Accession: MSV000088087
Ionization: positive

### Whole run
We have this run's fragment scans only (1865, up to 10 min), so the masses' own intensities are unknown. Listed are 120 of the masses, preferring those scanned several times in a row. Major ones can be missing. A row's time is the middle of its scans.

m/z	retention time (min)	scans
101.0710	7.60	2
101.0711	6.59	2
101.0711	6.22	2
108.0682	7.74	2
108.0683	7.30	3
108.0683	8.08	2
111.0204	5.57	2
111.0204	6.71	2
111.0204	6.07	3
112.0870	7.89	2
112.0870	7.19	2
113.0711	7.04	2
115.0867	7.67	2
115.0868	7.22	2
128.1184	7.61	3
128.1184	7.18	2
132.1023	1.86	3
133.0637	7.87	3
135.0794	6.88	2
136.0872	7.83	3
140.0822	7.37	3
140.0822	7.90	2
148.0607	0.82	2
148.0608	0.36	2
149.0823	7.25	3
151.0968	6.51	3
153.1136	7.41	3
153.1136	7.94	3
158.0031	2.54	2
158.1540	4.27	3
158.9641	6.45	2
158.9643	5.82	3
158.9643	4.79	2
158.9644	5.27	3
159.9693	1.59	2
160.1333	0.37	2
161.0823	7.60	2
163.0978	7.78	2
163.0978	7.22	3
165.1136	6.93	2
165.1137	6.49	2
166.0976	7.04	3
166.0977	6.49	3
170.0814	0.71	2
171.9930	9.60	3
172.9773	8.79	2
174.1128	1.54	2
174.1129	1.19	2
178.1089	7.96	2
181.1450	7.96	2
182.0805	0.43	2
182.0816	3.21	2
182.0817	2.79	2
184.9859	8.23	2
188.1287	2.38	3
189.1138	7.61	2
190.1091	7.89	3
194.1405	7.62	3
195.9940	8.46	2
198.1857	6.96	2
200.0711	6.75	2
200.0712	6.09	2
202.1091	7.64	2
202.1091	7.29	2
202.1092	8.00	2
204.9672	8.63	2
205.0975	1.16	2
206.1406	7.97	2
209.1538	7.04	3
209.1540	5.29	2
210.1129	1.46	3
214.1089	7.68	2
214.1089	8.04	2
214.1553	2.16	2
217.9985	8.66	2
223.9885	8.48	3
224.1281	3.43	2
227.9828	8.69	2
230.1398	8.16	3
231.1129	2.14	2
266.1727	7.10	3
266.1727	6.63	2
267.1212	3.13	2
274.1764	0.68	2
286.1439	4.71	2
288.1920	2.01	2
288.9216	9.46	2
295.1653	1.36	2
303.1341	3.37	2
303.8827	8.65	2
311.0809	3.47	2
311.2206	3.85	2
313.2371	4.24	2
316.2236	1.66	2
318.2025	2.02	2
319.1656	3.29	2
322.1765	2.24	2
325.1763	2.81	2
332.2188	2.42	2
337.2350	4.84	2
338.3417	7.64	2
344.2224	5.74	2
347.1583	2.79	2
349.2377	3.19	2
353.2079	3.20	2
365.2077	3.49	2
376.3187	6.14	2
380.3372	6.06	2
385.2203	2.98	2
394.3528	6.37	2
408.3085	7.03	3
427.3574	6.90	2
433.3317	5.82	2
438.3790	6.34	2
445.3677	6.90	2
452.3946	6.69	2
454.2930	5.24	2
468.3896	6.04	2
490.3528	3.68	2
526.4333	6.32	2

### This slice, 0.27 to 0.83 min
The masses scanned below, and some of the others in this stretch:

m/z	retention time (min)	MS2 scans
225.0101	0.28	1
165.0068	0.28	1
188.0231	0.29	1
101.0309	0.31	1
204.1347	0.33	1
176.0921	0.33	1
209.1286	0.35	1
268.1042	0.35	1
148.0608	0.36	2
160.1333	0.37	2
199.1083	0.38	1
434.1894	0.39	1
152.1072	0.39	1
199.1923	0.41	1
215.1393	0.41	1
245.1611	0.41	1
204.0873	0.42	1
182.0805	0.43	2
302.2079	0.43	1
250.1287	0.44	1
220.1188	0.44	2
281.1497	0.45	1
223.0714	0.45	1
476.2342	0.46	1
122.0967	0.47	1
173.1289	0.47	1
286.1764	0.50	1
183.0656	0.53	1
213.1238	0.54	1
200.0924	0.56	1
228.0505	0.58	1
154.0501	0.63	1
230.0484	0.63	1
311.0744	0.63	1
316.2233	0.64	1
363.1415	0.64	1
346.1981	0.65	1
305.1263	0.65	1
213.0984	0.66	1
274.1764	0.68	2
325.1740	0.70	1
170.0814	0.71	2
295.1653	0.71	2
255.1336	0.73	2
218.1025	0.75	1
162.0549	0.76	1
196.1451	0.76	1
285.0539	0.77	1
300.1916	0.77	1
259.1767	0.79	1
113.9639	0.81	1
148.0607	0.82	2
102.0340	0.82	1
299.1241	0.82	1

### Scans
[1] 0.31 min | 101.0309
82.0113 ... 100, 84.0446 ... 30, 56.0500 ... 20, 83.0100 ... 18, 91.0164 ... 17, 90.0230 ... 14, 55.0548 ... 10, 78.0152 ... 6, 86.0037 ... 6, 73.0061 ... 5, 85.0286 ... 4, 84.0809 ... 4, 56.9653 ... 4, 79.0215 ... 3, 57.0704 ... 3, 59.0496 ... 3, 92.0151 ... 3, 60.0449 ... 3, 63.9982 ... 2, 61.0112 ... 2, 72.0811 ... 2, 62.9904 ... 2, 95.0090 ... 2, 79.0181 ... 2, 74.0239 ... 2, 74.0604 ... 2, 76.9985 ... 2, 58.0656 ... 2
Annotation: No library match. No formula scored well. Small ions: 56.0500 C3H6N+, 55.0548 C4H7+.

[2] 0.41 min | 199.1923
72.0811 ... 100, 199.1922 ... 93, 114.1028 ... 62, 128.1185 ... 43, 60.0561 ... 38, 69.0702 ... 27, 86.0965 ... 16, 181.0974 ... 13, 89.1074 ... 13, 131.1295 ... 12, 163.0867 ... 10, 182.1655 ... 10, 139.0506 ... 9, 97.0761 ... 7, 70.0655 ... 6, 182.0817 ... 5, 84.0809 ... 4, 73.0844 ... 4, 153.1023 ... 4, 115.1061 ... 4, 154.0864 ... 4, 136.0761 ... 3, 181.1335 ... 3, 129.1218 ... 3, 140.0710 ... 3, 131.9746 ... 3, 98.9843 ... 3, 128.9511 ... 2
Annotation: Tentatively 1-(4-aminobutyl)-2-(3-methylbut-2-enyl)guanidine, CC(C)=CCNC(=N)NCCCCN (C10H22N4, [M+H]+). Confidence 0.52. Class: Organonitrogen compounds.
Possible structures for C10H22N4 [M+H]+ (probability):
  1-(4-aminobutyl)-2-(3-methylbut-2-enyl)guanidine, CC(C)=CCNC(=N)NCCCCN, p=0.52
  C=CC(C)(C)NC(=N)NCCCCN (in silico), p=0.04
  not listed, p=0.44
Fragment ions:
  69.0702: C5H9+
  70.0655: C4H8N+
  72.0811: C4H10N+
  84.0809: C5H10N+
  86.0965: C5H12N+
  89.1074: C4H13N2+
  97.0761: C5H9N2+
  114.1028: C5H12N3+
  128.1185: C6H14N3+
  131.1295: C5H15N4+
  182.1655: C10H20N3+
  199.1922: C10H23N4+ precursor

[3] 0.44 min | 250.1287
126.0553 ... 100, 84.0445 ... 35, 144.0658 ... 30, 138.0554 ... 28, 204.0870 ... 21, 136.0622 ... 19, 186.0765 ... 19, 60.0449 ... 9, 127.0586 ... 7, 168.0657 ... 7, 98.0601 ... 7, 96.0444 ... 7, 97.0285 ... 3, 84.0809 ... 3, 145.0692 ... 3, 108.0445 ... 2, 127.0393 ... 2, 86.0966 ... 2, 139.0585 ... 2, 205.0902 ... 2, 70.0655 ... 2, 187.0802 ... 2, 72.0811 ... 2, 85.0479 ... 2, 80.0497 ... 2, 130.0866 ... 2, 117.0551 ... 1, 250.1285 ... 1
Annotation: Composition C10H20NO6+; not identified further. Confidence 1.00. Class: Organooxygen compounds.
Fragment ions:
  60.0449: C2H6NO+
  84.0445: C4H6NO+
  96.0444: C5H6NO+
  98.0601: C5H8NO+
  126.0553: C6H8NO2+
  138.0554: C7H8NO2+
  144.0658: C6H10NO3+
  168.0657: C8H10NO3+
  186.0765: C8H12NO4+
  204.0870: C8H14NO5+
  250.1285: C10H20NO6+ precursor

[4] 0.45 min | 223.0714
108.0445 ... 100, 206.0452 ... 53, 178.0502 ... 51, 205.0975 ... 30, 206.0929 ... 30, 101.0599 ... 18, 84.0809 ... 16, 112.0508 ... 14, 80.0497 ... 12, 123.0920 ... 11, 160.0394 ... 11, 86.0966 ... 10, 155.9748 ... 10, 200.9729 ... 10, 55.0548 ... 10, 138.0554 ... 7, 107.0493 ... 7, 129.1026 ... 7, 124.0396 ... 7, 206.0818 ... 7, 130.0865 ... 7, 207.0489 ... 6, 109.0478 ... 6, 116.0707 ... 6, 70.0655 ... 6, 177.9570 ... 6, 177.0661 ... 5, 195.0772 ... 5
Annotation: Composition C10H11N2O4+; not identified further. Confidence 0.95.
Fragment ions:
  55.0548: C4H7+
  70.0655: C4H8N+
  80.0497: C5H6N+
  107.0493: C7H7O+
  108.0445: C6H6NO+
  123.0920: C7H11N2+
  124.0396: C6H6NO2+
  138.0554: C7H8NO2+
  160.0394: C9H6NO2+
  177.0661: C9H9N2O2+
  178.0502: C9H8NO3+
  195.0772: C9H11N2O3+
  206.0452: C10H8NO4+

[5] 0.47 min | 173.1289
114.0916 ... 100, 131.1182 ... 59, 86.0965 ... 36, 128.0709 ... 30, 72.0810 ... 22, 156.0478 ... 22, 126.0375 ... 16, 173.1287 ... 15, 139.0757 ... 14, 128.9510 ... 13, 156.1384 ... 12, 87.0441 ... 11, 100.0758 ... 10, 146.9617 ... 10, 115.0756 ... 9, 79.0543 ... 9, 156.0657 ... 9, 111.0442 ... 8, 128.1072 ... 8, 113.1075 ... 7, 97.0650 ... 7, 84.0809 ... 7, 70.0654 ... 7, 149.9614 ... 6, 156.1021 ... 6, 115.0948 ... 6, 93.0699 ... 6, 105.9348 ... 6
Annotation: Tentative: N-(4-acetamidobutyl)acetamide (C8H16N2O2, [M+H]+), CC(=O)NCCCCNC(C)=O, or a close isomer. Belongs to Organic acids and derivatives / Carboxylic acids and derivatives.
Fragment ions:
  70.0654: C4H8N+
  72.0810: C4H10N+
  84.0809: C5H10N+
  86.0965: C5H12N+
  87.0441: C4H7O2+
  100.0758: C5H10NO+
  113.1075: C6H13N2+
  114.0916: C6H12NO+
  115.0756: C6H11O2+
  128.0709: C6H10NO2+
  128.1072: C7H14NO+
  131.1182: C6H15N2O+
  156.1021: C8H14NO2+
  173.1287: C8H17N2O2+ precursor

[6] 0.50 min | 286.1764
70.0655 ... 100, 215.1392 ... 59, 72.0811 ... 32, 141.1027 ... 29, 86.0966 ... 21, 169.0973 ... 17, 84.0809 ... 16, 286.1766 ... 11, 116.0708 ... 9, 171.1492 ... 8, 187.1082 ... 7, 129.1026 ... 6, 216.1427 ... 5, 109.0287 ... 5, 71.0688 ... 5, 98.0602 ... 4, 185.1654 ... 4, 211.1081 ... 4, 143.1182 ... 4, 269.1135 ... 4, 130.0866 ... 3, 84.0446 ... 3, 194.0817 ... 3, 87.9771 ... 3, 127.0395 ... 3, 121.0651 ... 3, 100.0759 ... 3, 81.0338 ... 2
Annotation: Likely formula C13H23N3O4 ([M+H]+, ion C13H24N3O4+). Confidence 0.97. Class: Carboxylic acids and derivatives.
Fragment ions:
  70.0655: C4H8N+
  72.0811: C4H10N+
  84.0809: C5H10N+
  86.0966: C5H12N+
  98.0602: C5H8NO+
  109.0287: C6H5O2+
  116.0708: C5H10NO2+
  129.1026: C6H13N2O+
  141.1027: C7H13N2O+
  169.0973: C8H13N2O2+
  171.1492: C9H19N2O+
  185.1654: C10H21N2O+
  187.1082: C8H15N2O3+
  211.1081: C10H15N2O3+
  215.1392: C10H19N2O3+
  286.1766: C13H24N3O4+ precursor

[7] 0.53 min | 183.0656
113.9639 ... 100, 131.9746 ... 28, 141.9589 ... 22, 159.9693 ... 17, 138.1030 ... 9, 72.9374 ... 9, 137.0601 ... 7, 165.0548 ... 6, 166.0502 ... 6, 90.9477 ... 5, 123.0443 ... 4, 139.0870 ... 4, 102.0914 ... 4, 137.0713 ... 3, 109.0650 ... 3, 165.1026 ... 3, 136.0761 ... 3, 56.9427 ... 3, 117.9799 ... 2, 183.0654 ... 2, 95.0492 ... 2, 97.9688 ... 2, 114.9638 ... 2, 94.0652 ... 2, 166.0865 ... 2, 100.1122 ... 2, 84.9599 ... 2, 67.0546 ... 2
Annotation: Likely formula C9H10O4 ([M+H]+, ion C9H11O4+). Much of the strong signal is not assigned to this ion.

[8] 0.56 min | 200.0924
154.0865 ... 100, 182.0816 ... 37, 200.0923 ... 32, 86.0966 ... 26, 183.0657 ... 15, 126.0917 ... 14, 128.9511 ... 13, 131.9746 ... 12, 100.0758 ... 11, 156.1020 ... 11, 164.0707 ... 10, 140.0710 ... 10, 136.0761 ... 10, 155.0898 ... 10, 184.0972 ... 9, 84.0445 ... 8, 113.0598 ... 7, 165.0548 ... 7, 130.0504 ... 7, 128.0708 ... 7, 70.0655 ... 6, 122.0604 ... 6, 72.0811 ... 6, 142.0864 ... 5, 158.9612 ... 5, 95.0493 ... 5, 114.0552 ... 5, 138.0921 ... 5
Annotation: Comes out with scan 7, and the two masses fit one molecule, C9H10O4, as [M+H]+ there and [M+NH4]+ here. So this ion is probably C9H14NO4+.
Fragment ions:
  70.0655: C4H8N+
  72.0811: C4H10N+
  84.0445: C4H6NO+
  86.0966: C5H12N+
  95.0493: C6H7O+
  100.0758: C5H10NO+
  113.0598: C6H9O2+
  114.0552: C5H8NO2+
  122.0604: C7H8NO+
  126.0917: C7H12NO+
  128.0708: C6H10NO2+
  130.0504: C5H8NO3+
  136.0761: C8H10NO+
  138.0921: C8H12NO+
  140.0710: C7H10NO2+
  142.0864: C7H12NO2+
  154.0865: C8H12NO2+
  156.1020: C8H14NO2+
  164.0707: C9H10NO2+
  165.0548: C9H9O3+
  182.0816: C9H12NO3+
  183.0657: C9H11O4+
  200.0923: C9H14NO4+ precursor

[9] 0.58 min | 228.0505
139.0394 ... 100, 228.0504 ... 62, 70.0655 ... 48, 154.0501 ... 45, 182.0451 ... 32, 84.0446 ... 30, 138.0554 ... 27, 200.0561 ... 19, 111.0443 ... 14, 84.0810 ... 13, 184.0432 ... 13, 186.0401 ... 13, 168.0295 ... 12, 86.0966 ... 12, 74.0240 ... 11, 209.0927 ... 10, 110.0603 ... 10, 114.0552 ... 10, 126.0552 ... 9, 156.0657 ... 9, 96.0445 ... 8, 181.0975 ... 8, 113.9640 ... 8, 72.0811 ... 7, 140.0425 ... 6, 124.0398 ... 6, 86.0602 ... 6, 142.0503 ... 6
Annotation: Likely formula C9H9NO6 ([M+H]+, ion C9H10NO6+). Confidence 0.75.
Fragment ions:
  74.0240: C2H4NO2+
  84.0446: C4H6NO+
  96.0445: C5H6NO+
  110.0603: C6H8NO+
  111.0443: C6H7O2+
  114.0552: C5H8NO2+
  124.0398: C6H6NO2+
  126.0552: C6H8NO2+
  138.0554: C7H8NO2+
  139.0394: C7H7O3+
  142.0503: C6H8NO3+
  154.0501: C7H8NO3+
  156.0657: C7H10NO3+
  168.0295: C7H6NO4+
  182.0451: C8H8NO4+
  186.0401: C7H8NO5+
  200.0561: C8H10NO5+
  228.0504: C9H10NO6+ precursor

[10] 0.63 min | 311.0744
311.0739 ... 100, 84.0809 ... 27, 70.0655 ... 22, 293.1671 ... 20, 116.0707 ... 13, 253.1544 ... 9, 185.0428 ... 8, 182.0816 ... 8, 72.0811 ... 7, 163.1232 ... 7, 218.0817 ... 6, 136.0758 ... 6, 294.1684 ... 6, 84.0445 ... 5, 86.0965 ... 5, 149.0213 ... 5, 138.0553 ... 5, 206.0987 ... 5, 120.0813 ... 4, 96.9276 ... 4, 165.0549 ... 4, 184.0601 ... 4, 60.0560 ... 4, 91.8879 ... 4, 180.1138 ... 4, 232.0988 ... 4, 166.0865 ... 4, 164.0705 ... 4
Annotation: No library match. No formula scored well. Neutral losses: C6H10O5 to 149.0213. Small ions: 138.0553 C7H8NO2+, 136.0758 C8H10NO+, 120.0813 C8H10N+, 116.0707 C5H10NO2+, 86.0965 C5H12N+, 84.0809 C5H10N+, 84.0445 C4H6NO+, 72.0811 C4H10N+, 70.0655 C4H8N+. Possible markers: 136.0758 (tyrosine immonium), 120.0813 (phenylalanine immonium), 86.0965 (leucine or isoleucine immonium).

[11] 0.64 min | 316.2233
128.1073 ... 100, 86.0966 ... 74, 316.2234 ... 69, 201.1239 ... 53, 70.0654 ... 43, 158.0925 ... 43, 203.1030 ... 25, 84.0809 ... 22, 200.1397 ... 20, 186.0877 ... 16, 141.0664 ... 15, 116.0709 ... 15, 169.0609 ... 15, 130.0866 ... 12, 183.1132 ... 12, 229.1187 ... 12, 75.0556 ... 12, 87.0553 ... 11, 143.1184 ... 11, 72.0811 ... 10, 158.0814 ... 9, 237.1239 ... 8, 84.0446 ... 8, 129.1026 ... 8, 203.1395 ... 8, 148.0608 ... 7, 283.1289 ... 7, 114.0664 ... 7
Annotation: Likely formula C15H29N3O4 ([M+H]+, ion C15H30N3O4+). Confidence 0.87.
Possible structures for C15H29N3O4 [M+H]+ (probability):
  CCCC(=O)NCCCNCCCCNC(=O)CCC(=O)O (in silico), p=0.10
  CC(C)C(=O)NCCCNCCCCNC(=O)CCC(=O)O (in silico), p=0.05
  not listed, p=0.85
Fragment ions:
  70.0654: C4H8N+
  72.0811: C4H10N+
  75.0556: C2H7N2O+
  84.0446: C4H6NO+
  84.0809: C5H10N+
  86.0966: C5H12N+
  87.0553: C3H7N2O+
  114.0664: C4H8N3O+
  116.0709: C5H10NO2+
  128.1073: C7H14NO+
  129.1026: C6H13N2O+
  130.0866: C6H12NO2+
  141.0664: C6H9N2O2+
  143.1184: C7H15N2O+
  148.0608: C5H10NO4+
  158.0814: C7H12NO3+
  158.0925: C6H12N3O2+
  169.0609: C7H9N2O3+
  183.1132: C9H15N2O2+
  186.0877: C7H12N3O3+
  200.1397: C9H18N3O2+
  201.1239: C9H17N2O3+
  203.1030: C8H15N2O4+
  203.1395: C9H19N2O3+
  229.1187: C10H17N2O4+
  316.2234: C15H30N3O4+ precursor

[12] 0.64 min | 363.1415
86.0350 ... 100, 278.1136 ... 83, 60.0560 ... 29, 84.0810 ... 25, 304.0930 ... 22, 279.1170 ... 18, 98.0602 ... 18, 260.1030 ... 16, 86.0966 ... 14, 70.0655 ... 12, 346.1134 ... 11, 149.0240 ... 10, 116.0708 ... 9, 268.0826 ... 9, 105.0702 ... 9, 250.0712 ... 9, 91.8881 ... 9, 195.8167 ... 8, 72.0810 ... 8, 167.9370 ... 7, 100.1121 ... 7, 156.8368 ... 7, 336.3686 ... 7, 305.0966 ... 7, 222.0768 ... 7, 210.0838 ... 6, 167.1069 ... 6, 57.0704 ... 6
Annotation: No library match. No formula scored well. Small ions: 116.0708 C5H10NO2+, 105.0702 C8H9+, 100.1121 C6H14N+, 98.0602 C5H8NO+, 86.0966 C5H12N+, 84.0810 C5H10N+, 72.0810 C4H10N+, 70.0655 C4H8N+, 57.0704 C4H9+. Possible markers: 84.0810 (lysine or pipecolate immonium).

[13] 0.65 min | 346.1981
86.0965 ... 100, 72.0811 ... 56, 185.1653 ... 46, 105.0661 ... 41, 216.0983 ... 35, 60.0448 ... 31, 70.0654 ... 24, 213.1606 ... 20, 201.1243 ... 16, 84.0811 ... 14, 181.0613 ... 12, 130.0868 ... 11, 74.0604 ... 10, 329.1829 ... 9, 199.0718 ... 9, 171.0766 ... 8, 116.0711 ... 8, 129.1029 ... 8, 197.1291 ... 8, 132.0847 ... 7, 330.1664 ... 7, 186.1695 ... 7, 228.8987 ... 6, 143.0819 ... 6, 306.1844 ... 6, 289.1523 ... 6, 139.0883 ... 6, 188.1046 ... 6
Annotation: Likely formula C15H27N3O6 ([M+H]+, ion C15H28N3O6+). Confidence 0.96. Class: Polypeptides.
Possible structures for C15H27N3O6 [M+H]+ (probability):
  Val-Leu-Asp, CC(C)CC(NC(=O)C(N)C(C)C)C(=O)NC(CC(=O)O)C(=O)O, p=0.11
  Val-Ile-Asp, CCC(C)C(NC(=O)C(N)C(C)C)C(=O)NC(CC(=O)O)C(=O)O, p=0.05
  Leu-Val-Asp, CC(C)CC(N)C(=O)NC(C(=O)NC(CC(=O)O)C(=O)O)C(C)C, p=0.03
  not listed, p=0.81
Fragment ions:
  60.0448: C2H6NO+
  70.0654: C4H8N+
  72.0811: C4H10N+
  74.0604: C3H8NO+
  84.0811: C5H10N+
  86.0965: C5H12N+
  105.0661: C3H9N2O2+
  116.0711: C5H10NO2+
  129.1029: C6H13N2O+
  130.0868: C6H12NO2+
  143.0819: C6H11N2O2+
  171.0766: C7H11N2O3+
  181.0613: C8H9N2O3+
  185.1653: C10H21N2O+
  197.1291: C10H17N2O2+
  199.0718: C8H11N2O4+
  201.1243: C9H17N2O3+
  213.1606: C11H21N2O2+
  216.0983: C8H14N3O4+
  330.1664: C14H24N3O6+

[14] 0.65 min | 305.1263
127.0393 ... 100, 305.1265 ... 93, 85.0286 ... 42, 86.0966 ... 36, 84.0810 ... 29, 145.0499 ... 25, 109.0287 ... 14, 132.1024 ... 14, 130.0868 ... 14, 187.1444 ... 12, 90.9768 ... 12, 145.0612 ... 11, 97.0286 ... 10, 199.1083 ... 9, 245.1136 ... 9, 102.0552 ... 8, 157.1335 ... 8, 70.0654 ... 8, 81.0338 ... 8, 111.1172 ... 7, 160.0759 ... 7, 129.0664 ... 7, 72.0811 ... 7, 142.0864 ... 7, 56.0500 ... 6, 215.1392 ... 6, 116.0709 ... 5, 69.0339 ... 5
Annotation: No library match. Tentative formulas, best first: C12H22N2O5P+ 0.33. Small ions: 145.0612 C5H9N2O3+, 145.0499 C6H9O4+, 142.0864 C7H12NO2+, 132.1024 C6H14NO2+, 130.0868 C6H12NO2+, 129.0664 C5H9N2O2+, 127.0393 C6H7O3+, 116.0709 C5H10NO2+, 111.1172 C8H15+, 109.0287 C6H5O2+, 102.0552 C4H8NO2+, 97.0286 C5H5O2+, 86.0966 C5H12N+, 85.0286 C4H5O2+, 84.0810 C5H10N+, 81.0338 C5H5O+, 72.0811 C4H10N+, 70.0654 C4H8N+, 69.0339 C4H5O+, 56.0500 C3H6N+. Possible markers: 86.0966 (leucine or isoleucine immonium), 84.0810 (lysine or pipecolate immonium).

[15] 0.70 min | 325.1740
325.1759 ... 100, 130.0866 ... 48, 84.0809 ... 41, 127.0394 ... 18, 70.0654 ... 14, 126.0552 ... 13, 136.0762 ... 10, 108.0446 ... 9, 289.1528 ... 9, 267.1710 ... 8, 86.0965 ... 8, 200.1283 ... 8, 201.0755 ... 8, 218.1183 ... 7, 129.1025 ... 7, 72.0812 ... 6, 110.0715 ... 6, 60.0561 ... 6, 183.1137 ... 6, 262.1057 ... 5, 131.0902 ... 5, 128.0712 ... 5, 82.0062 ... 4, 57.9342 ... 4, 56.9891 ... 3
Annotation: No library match. No formula scored well. Neutral losses: 2 H2O to 289.1528. Small ions: 130.0866 C6H12NO2+, 129.1025 C6H13N2O+, 128.0712 C6H10NO2+, 127.0394 C6H7O3+, 126.0552 C6H8NO2+, 110.0715 C5H8N3+, 108.0446 C6H6NO+, 86.0965 C5H12N+, 84.0809 C5H10N+, 72.0812 C4H10N+, 70.0654 C4H8N+. Possible markers: 86.0965 (leucine or isoleucine immonium), 84.0809 (lysine or pipecolate immonium), 70.0654 (proline immonium).

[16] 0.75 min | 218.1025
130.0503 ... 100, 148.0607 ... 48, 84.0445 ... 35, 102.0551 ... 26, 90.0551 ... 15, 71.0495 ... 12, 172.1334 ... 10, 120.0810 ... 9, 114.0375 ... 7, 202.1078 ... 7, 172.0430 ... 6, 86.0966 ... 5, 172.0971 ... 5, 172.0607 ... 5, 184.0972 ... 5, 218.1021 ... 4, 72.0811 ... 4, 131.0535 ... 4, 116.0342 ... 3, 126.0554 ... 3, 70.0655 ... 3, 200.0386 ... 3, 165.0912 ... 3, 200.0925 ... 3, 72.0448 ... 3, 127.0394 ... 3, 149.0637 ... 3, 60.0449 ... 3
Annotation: Likely formula C9H15NO5 ([M+H]+, ion C9H16NO5+). Confidence 0.95. Class: Carboxylic acids and derivatives.
Possible structures for C9H15NO5 [M+H]+ (probability):
  2-(butanoylamino)pentanedioic acid, CCCC(=O)NC(CCC(=O)O)C(=O)O, p=0.42
  not listed, p=0.58
Fragment ions:
  71.0495: C4H7O+
  84.0445: C4H6NO+
  86.0966: C5H12N+
  90.0551: C3H8NO2+
  102.0551: C4H8NO2+
  120.0810: C8H10N+
  130.0503: C5H8NO3+
  148.0607: C5H10NO4+
  172.0607: C7H10NO4+
  172.0971: C8H14NO3+
  218.1021: C9H16NO5+ precursor

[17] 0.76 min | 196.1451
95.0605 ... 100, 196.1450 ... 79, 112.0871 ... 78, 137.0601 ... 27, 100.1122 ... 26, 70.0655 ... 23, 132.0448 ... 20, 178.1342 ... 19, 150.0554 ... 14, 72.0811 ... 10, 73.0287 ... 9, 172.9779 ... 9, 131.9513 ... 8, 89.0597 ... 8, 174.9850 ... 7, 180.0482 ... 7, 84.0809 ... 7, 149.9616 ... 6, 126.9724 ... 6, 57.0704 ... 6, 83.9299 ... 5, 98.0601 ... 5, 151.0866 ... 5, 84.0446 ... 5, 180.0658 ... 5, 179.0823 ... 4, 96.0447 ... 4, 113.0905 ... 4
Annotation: Likely formula C10H17N3O ([M+H]+, ion C10H18N3O+). Confidence 0.92. Class: Fatty Acyls.
Fragment ions:
  57.0704: C4H9+
  70.0655: C4H8N+
  72.0811: C4H10N+
  84.0446: C4H6NO+
  84.0809: C5H10N+
  95.0605: C5H7N2+
  96.0447: C5H6NO+
  98.0601: C5H8NO+
  100.1122: C6H14N+
  112.0871: C5H10N3+
  151.0866: C8H11N2O+
  178.1342: C10H16N3+
  196.1450: C10H18N3O+ precursor

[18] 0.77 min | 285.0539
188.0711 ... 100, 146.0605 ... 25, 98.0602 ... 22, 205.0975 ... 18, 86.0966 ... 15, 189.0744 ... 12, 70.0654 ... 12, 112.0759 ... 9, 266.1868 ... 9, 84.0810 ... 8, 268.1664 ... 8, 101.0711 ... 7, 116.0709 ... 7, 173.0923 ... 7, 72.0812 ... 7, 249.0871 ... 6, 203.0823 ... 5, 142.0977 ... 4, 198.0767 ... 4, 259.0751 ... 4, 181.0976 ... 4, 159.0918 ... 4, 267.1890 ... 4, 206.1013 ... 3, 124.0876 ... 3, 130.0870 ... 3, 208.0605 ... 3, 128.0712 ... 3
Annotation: [M+H]+ of C11H12N2O5S, probably 3-(1H-indol-3-yl)-2-(sulfoamino)propanoic acid, O=C(O)C(Cc1c[nH]c2ccccc12)NS(=O)(=O)O. Confidence 0.70.
Possible structures for C11H12N2O5S [M+H]+ (probability):
  3-(1H-indol-3-yl)-2-(sulfoamino)propanoic acid, O=C(O)C(Cc1c[nH]c2ccccc12)NS(=O)(=O)O, p=0.70
  not listed, p=0.30
Fragment ions:
  70.0654: C4H8N+
  84.0810: C5H10N+
  98.0602: C5H8NO+
  101.0711: C4H9N2O+
  112.0759: C6H10NO+
  116.0709: C5H10NO2+
  146.0605: C9H8NO+
  188.0711: C11H10NO2+
  198.0767: C9H12NO4+
  203.0823: C11H11N2O2+
  205.0975: C11H13N2O2+

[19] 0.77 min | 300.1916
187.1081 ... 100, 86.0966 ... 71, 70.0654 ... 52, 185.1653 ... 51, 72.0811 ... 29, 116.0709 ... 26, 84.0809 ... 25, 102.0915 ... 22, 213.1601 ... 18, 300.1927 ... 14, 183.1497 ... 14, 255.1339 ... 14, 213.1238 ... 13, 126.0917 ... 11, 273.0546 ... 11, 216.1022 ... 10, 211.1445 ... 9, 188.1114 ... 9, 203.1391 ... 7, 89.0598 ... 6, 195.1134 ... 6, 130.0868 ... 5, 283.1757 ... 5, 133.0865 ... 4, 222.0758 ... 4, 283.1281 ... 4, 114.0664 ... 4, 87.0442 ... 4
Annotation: Likely formula C14H25N3O4 ([M+H]+, ion C14H26N3O4+). Confidence 0.96.
Possible structures for C14H25N3O4 [M+H]+ (probability):
  Ile-Pro-Ala, CCC(C)C(N)C(=O)N1CCCC1C(=O)NC(C)C(=O)O, p=0.17
  Leu-Pro-Ala, CC(C)CC(N)C(=O)N1CCCC1C(=O)NC(C)C(=O)O, p=0.03
  not listed, p=0.80
Fragment ions:
  70.0654: C4H8N+
  72.0811: C4H10N+
  84.0809: C5H10N+
  86.0966: C5H12N+
  87.0442: C4H7O2+
  102.0915: C5H12NO+
  114.0664: C4H8N3O+
  116.0709: C5H10NO2+
  126.0917: C7H12NO+
  130.0868: C6H12NO2+
  183.1497: C10H19N2O+
  185.1653: C10H21N2O+
  187.1081: C8H15N2O3+
  195.1134: C10H15N2O2+
  203.1391: C9H19N2O3+
  211.1445: C11H19N2O2+
  213.1238: C10H17N2O3+
  213.1601: C11H21N2O2+
  255.1339: C12H19N2O4+
  300.1927: C14H26N3O4+ precursor

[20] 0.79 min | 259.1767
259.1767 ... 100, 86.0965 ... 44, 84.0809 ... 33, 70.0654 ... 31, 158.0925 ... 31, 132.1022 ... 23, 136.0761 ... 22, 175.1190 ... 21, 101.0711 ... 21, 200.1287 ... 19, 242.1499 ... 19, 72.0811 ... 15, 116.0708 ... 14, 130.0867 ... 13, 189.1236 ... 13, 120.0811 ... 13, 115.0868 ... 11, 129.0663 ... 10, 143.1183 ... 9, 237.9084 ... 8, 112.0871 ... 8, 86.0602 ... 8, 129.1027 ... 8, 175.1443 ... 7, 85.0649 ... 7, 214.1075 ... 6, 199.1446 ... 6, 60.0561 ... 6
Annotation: Likely formula C11H22N4O3 ([M+H]+, ion C11H23N4O3+). Confidence 0.94. Class: Carboxylic acids and derivatives.
Possible structures for C11H22N4O3 [M+H]+ (probability):
  Arg-C5:0, CCCCC(=O)NC(CCCNC(=N)N)C(=O)O (in silico), p=0.07
  CC(C)CC(=O)NC(CCCNC(=N)N)C(=O)O (in silico), p=0.03
  not listed, p=0.90
Fragment ions:
  70.0654: C4H8N+
  72.0811: C4H10N+
  84.0809: C5H10N+
  85.0649: C5H9O+
  86.0602: C4H8NO+
  86.0965: C5H12N+
  101.0711: C4H9N2O+
  112.0871: C5H10N3+
  115.0868: C5H11N2O+
  116.0708: C5H10NO2+
  120.0811: C8H10N+
  129.0663: C5H9N2O2+
  129.1027: C6H13N2O+
  130.0867: C6H12NO2+
  132.1022: C6H14NO2+
  136.0761: C8H10NO+
  143.1183: C7H15N2O+
  158.0925: C6H12N3O2+
  175.1190: C6H15N4O2+
  175.1443: C8H19N2O2+
  189.1236: C8H17N2O3+
  199.1446: C10H19N2O2+
  200.1287: C10H18NO3+
  242.1499: C11H20N3O3+
  259.1767: C11H23N4O3+ precursor

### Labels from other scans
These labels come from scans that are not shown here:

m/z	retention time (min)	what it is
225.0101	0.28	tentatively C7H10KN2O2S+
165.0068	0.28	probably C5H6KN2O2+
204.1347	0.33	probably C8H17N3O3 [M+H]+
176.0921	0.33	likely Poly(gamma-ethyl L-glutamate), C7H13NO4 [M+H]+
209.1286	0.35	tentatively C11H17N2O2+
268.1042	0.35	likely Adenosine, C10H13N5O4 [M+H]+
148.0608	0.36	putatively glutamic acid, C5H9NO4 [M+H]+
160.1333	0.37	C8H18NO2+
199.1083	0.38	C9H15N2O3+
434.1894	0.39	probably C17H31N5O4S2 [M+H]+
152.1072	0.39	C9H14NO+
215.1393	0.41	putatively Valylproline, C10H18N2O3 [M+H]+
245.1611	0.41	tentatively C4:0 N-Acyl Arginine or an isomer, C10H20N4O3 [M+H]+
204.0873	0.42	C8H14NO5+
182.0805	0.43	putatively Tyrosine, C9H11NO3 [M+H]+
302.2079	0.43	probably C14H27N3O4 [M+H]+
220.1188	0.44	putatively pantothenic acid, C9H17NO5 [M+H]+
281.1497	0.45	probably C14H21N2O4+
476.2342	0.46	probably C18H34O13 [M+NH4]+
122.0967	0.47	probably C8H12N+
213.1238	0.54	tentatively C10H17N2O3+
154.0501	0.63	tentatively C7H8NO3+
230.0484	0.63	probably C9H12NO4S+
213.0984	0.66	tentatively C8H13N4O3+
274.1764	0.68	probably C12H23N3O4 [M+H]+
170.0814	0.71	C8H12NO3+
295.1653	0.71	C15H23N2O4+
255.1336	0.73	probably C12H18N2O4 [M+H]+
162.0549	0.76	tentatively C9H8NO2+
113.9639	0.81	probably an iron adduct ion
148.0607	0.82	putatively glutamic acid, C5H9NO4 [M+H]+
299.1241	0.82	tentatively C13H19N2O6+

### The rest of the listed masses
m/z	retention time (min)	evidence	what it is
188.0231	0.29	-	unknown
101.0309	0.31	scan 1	unknown
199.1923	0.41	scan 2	tentatively 1-(4-aminobutyl)-2-(3-methylbut-2-enyl)guanidine, C10H22N4 [M+H]+
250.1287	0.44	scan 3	C10H20NO6+
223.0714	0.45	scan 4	C10H11N2O4+
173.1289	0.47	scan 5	tentatively N-(4-acetamidobutyl)acetamide or an isomer, C8H16N2O2 [M+H]+
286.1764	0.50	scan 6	probably C13H23N3O4 [M+H]+
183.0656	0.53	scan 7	probably C9H10O4 [M+H]+ (the spectrum may be mixed)
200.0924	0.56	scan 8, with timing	probably [M+NH4]+ of the molecule that gives 183.0656 (C9H10O4)
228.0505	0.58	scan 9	probably C9H9NO6 [M+H]+
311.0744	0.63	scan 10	unknown
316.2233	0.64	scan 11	probably C15H29N3O4 [M+H]+
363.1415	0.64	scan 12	unknown
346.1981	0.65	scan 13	probably C15H27N3O6 [M+H]+
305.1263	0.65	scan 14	unknown
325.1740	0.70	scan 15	unknown
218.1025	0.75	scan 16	probably C9H15NO5 [M+H]+
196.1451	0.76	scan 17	probably C10H17N3O [M+H]+
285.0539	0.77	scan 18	likely 3-(1H-indol-3-yl)-2-(sulfoamino)propanoic acid, C11H12N2O5S [M+H]+
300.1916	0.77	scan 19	probably C14H25N3O4 [M+H]+
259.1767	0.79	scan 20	probably C11H22N4O3 [M+H]+
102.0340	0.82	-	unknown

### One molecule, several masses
- At 0.53 min, 2 masses probably come from one molecule, C9H10O4: 183.0656 [M+H]+ and 200.0924 [M+NH4]+.